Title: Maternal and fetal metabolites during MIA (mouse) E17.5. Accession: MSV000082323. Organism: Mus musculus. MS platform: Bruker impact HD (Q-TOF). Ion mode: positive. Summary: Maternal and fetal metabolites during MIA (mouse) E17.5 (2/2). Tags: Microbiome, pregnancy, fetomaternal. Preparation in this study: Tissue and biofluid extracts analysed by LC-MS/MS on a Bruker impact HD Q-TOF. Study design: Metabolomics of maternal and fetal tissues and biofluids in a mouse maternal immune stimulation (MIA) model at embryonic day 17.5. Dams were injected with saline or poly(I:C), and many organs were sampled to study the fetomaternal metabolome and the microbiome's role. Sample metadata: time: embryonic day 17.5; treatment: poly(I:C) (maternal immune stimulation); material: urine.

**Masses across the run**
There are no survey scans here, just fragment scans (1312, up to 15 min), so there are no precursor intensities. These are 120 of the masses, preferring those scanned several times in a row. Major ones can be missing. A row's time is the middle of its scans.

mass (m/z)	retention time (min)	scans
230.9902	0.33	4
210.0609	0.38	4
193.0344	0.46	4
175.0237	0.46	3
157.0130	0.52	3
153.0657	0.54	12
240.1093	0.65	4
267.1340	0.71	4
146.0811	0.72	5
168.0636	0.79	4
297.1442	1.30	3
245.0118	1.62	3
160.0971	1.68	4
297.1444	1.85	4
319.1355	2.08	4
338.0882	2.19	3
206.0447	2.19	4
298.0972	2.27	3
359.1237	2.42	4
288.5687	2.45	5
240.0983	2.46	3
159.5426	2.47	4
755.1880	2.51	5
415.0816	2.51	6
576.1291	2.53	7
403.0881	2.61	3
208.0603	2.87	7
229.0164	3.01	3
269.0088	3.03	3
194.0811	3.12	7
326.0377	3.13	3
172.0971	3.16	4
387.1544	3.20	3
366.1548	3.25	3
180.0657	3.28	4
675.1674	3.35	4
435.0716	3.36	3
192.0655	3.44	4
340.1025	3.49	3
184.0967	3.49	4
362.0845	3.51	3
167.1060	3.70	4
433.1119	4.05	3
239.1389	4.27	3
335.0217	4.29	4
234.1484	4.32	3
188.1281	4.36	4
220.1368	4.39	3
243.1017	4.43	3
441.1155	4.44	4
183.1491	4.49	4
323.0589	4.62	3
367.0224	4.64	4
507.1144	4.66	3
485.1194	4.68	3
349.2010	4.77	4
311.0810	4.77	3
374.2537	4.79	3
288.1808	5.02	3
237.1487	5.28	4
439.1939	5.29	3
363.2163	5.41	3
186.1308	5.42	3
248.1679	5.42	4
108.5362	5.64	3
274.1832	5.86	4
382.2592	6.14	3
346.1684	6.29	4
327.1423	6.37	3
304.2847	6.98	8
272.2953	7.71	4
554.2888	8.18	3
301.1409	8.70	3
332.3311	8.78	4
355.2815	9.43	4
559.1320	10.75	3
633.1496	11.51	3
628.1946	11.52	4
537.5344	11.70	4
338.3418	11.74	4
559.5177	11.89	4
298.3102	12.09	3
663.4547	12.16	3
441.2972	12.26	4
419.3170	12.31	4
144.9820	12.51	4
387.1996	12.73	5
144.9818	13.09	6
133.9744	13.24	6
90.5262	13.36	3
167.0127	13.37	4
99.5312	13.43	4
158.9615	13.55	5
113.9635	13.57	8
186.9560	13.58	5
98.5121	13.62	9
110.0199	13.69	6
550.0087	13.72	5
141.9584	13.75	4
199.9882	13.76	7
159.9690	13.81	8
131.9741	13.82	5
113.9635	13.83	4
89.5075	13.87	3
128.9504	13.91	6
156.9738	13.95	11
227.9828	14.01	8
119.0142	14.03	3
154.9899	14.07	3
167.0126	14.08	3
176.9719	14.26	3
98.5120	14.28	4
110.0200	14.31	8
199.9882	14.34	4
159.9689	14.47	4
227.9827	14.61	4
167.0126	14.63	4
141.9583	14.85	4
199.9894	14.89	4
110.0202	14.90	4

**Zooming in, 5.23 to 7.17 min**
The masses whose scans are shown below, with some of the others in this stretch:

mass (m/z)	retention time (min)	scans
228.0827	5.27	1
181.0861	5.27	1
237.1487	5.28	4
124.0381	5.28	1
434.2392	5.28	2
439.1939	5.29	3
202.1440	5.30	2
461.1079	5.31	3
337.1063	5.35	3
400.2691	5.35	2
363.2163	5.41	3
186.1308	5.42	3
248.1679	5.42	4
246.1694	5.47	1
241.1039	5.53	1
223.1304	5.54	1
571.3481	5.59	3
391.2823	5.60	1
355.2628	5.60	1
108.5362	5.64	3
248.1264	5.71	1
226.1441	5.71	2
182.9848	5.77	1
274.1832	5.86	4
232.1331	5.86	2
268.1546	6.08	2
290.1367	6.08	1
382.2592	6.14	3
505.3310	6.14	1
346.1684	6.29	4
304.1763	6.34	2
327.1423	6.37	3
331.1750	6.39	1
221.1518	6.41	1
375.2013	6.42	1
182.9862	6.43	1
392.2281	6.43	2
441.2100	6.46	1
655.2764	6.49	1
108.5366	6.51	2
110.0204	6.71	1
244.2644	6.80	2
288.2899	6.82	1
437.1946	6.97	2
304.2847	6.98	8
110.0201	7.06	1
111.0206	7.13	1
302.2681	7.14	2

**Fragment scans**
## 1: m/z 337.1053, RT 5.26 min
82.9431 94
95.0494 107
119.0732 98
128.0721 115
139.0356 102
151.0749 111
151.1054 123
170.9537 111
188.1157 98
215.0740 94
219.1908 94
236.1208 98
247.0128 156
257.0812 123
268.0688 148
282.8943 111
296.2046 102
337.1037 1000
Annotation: Best ion formula, uncertain: C18H18NaO5+. A better scan would help confirm this.

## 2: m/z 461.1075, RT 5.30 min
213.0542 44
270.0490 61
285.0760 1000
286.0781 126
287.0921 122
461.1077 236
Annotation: Ion formula C22H21O11+; adduct and structure open.
Assigned peaks: 213.0542 C13H9O3+; 285.0760 C16H13O5+; 287.0921 C16H15O5+; 461.1077 precursor

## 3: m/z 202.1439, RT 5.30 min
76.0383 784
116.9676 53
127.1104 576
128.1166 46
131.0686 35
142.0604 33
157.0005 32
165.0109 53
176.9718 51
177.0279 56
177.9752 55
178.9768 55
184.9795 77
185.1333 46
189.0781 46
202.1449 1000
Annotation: C10H20NO3+; most likely C10H19NO3 as [M+H]+. No structure assigned. Class: Carboxylic acids and derivatives. A better scan would help confirm this.
Structure candidates for C10H19NO3 [M+H]+, most likely first: Capryloylglycine, CCCCCCCC(=O)NCC(=O)O: 39%; other: 61%
Assigned peaks: 76.0383 C2H6NO2+; 202.1449 precursor

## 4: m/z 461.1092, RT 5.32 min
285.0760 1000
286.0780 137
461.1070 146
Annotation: C22H21O11+; most likely C22H20O11 as [M+H]+. No structure assigned. Class: Flavonoids.
Assigned peaks: 285.0760 C16H13O5+; 461.1070 precursor

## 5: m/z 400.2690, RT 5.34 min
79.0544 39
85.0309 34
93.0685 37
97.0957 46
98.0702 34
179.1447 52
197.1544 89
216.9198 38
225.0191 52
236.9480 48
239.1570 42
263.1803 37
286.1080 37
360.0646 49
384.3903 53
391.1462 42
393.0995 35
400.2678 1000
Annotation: No confident match or formula.

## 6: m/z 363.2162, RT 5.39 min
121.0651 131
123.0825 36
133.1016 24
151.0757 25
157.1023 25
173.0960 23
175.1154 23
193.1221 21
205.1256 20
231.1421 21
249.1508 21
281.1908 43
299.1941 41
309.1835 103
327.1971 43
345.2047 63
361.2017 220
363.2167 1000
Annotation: C21H31O5+; most likely C21H30O5 as [M+H]+. No structure assigned.
Assigned peaks: 121.0651 C8H9O+; 133.1016 C10H13+; 151.0757 C9H11O2+; 157.1023 C12H13+; 173.0960 C12H13O+; 193.1221 C12H17O2+; 281.1908 C20H25O+; 309.1835 C21H25O2+; 327.1971 C21H27O3+; 345.2047 C21H29O4+; 363.2167 precursor

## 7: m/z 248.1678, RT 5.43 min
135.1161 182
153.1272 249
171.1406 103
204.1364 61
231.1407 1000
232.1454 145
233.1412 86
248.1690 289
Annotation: Best ion formula, uncertain: C12H26NO2S+. Another ion of the same compound would help confirm this.
Assigned peaks: 135.1161 C10H15+; 153.1272 C10H17O+; 231.1407 C12H23O2S+; 248.1690 precursor

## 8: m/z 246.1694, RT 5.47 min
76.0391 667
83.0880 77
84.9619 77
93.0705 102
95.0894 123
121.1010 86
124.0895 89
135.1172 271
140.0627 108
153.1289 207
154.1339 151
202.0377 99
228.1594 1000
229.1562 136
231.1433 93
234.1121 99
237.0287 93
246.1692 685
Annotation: Ion formula C12H24NO4+; adduct and structure open.
Assigned peaks: 76.0391 C2H6NO2+; 93.0705 C7H9+; 121.1010 C9H13+; 135.1172 C10H15+; 228.1594 C12H22NO3+; 246.1692 precursor

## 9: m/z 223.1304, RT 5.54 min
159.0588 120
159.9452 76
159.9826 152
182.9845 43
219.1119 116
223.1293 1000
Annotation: Ion formula C11H20NaO3+; adduct and structure open. Another ion of the same compound would help confirm this.

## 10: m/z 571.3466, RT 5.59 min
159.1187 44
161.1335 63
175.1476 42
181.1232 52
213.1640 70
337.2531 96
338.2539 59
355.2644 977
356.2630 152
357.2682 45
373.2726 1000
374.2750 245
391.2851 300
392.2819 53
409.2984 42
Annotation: Tentatively CC(CCC(=O)O)C1CCC2C3C(O)CC4CC(OC5OC(CO)C(O)C(O)C5O)CCC4(C)C3CC(O)C12C or a related isomer (C30H50O10, [M+H]+).

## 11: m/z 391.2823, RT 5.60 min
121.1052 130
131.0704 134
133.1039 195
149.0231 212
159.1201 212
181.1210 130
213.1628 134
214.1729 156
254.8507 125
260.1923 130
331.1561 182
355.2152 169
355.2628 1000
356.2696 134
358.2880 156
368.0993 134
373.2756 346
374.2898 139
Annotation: Best ion formula, uncertain: C24H39O4+.

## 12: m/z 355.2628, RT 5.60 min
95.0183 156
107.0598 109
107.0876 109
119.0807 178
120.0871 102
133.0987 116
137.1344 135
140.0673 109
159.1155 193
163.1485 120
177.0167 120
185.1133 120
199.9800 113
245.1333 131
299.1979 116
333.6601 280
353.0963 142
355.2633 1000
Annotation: Best ion formula, uncertain: C24H35O2+. Some main peaks are unassigned, so the spectrum may be mixed.

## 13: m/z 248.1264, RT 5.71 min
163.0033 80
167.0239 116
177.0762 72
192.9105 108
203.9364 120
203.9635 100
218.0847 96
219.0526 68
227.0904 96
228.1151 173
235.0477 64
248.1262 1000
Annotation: Ion formula C12H19NNaO3+; adduct and structure open. Another ion of the same compound would help confirm this.

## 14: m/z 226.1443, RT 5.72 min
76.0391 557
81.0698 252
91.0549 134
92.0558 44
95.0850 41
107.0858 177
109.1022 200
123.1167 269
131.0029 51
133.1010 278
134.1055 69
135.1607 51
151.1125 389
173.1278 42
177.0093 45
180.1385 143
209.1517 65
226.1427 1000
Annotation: Ion formula C12H20NO3+; adduct and structure open. Class: Carboxylic acids and derivatives.
Assigned peaks: 76.0391 C2H6NO2+; 81.0698 C6H9+; 91.0549 C7H7+; 95.0850 C7H11+; 107.0858 C8H11+; 109.1022 C8H13+; 123.1167 C9H15+; 133.1010 C10H13+; 151.1125 C10H15O+; 180.1385 C11H18NO+; 226.1427 precursor

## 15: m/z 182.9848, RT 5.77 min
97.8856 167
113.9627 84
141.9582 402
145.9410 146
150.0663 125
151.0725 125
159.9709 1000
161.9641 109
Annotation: Likely inorganic or metal-containing ion.

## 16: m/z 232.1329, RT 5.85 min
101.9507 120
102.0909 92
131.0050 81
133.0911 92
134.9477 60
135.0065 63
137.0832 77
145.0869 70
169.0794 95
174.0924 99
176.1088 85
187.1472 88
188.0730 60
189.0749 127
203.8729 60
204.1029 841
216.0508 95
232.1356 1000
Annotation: Tentative formulas, best first: C14H18NO2+, score 0.43. Neutral losses: C2H4 to 204.1029.

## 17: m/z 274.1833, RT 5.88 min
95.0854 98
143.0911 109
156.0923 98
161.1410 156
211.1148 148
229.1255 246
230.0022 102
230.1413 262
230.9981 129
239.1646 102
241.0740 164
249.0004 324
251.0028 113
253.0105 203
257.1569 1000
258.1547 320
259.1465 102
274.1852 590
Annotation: Best ion formula, uncertain: C14H28NO2S+.

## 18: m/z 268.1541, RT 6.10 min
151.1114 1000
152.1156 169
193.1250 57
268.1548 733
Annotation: Best ion formula, uncertain: C14H22NO4+. A better scan would help confirm this.
Assigned peaks: 151.1114 C10H15O+; 268.1548 precursor

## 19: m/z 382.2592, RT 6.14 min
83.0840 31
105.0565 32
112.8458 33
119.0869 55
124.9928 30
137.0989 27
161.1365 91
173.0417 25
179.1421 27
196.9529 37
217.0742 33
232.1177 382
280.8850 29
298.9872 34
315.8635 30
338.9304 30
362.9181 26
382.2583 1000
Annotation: C21H36NO5+; most likely C21H35NO5 as [M+H]+. No structure assigned. A better scan would help confirm this.
Assigned peaks: 179.1421 C12H19O+; 232.1177 C10H18NO5+; 382.2583 precursor

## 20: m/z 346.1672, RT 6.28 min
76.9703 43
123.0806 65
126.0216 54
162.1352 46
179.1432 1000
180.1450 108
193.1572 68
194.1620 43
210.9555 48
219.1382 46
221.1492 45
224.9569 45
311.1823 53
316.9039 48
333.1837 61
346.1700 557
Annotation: Best ion formula, uncertain: C16H28NO5S+. A better scan would help confirm this.
Assigned peaks: 76.9703 CHO2S+; 123.0806 C8H11O+; 126.0216 C2H8NO3S+; 179.1432 C12H19O+; 193.1572 C13H21O+; 219.1382 C14H19O2+; 346.1700 precursor

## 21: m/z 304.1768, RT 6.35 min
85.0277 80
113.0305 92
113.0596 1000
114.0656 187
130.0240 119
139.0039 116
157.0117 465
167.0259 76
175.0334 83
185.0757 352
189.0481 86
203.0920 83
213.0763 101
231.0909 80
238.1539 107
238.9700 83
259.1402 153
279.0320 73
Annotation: Ion formula C14H26NO6+; adduct and structure open. A better scan would help confirm this.

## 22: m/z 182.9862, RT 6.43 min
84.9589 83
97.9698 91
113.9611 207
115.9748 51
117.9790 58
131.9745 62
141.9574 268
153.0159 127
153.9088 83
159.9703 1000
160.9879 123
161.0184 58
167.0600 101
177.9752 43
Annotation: Likely inorganic or metal-containing ion.

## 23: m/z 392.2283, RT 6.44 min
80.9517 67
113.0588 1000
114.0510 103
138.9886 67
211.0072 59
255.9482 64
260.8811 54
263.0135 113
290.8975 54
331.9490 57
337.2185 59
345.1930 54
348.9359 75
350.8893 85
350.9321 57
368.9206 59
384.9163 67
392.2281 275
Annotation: Best ion formula, uncertain: C18H34NO8+.
Assigned peaks: 113.0588 C6H9O2+; 345.1930 C17H29O7+; 392.2281 precursor

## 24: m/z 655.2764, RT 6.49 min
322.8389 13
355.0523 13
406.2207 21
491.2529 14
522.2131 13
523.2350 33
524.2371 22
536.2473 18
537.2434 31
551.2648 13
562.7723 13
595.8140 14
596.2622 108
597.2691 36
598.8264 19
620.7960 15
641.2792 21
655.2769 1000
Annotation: Neutral losses: C5H8O4 to 523.2350.

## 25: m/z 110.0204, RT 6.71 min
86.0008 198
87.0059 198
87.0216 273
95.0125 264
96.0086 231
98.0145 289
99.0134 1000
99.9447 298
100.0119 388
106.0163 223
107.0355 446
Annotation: Unassigned.

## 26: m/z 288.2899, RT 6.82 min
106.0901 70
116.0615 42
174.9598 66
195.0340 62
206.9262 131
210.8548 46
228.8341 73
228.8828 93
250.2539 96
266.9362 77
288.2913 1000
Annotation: Best ion formula, uncertain: C17H38NO2+.

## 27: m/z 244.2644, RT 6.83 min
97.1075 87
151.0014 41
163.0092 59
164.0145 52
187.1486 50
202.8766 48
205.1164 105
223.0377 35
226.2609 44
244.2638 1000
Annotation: Best ion formula, uncertain: C15H34NO+. A better scan would help confirm this.

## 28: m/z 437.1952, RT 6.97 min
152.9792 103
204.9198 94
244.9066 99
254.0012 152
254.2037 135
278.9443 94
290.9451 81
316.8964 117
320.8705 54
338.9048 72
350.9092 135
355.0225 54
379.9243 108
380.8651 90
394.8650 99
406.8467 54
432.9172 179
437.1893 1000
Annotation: Best ion formula, uncertain: C24H30NaO6+. Another ion of the same compound would help confirm this.

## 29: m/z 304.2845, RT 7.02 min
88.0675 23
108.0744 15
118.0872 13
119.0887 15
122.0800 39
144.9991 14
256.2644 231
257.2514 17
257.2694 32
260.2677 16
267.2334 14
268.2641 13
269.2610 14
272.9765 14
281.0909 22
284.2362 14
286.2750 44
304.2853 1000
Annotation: Best ion formula, uncertain: C17H38NO3+.
Assigned peaks: 118.0872 C5H12NO2+; 122.0800 C4H12NO3+; 256.2644 C16H34NO+; 268.2641 C17H34NO+; 286.2750 C17H36NO2+; 304.2853 precursor

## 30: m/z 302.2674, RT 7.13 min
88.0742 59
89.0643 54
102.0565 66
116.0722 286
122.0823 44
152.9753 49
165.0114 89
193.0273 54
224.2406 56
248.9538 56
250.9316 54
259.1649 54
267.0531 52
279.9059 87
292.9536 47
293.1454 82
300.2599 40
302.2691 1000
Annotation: Best ion formula, uncertain: C17H36NO3+. A better scan would help confirm this.

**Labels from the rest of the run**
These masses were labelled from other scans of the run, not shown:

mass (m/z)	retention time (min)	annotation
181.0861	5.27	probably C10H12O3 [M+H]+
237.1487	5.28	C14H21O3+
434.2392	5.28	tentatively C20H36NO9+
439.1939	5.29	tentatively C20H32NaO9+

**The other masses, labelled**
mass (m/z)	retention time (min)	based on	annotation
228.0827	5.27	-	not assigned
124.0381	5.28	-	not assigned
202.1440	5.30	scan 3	probably C10H19NO3 [M+H]+
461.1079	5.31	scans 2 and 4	probably C22H20O11 [M+H]+
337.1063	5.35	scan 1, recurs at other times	tentatively C18H18NaO5+ (perhaps background, or a peak's tail)
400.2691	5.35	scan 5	not assigned
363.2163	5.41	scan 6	probably C21H30O5 [M+H]+
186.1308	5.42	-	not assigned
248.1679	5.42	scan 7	tentatively C12H26NO2S+
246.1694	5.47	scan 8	C12H24NO4+
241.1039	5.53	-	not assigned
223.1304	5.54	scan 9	probably C11H20NaO3+
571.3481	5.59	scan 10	tentatively CC(CCC(=O)O)C1CCC2C3C(O)CC4CC(OC5OC(CO)C(O)C(O)C5O)CCC4(C)C3CC(O)C12C or an isomer, C30H50O10 [M+H]+
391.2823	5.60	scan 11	tentatively C24H39O4+
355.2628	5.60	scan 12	tentatively C24H35O2+ (the spectrum may be mixed)
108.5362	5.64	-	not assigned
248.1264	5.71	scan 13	probably C12H19NNaO3+
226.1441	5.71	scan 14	C12H20NO3+
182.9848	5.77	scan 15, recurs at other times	probably an inorganic or metal-containing ion (perhaps background, or a peak's tail)
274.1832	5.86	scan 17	tentatively C14H28NO2S+
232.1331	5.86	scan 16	not assigned
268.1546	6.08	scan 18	tentatively C14H22NO4+
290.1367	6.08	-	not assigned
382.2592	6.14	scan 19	probably C21H35NO5 [M+H]+
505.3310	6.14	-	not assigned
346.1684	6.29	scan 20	tentatively C16H28NO5S+
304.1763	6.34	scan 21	probably C14H26NO6+
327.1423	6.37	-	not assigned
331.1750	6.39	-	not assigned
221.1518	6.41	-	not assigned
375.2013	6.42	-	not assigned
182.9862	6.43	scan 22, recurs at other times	probably an inorganic or metal-containing ion (perhaps background, or a peak's tail)
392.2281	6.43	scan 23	tentatively C18H34NO8+
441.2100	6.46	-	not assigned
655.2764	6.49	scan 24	not assigned
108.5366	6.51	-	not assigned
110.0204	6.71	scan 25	not assigned
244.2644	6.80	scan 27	tentatively C15H34NO+
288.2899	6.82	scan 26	tentatively C17H38NO2+
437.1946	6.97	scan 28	tentatively C24H30NaO6+
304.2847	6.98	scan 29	tentatively C17H38NO3+
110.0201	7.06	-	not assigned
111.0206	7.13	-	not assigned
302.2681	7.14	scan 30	tentatively C17H36NO3+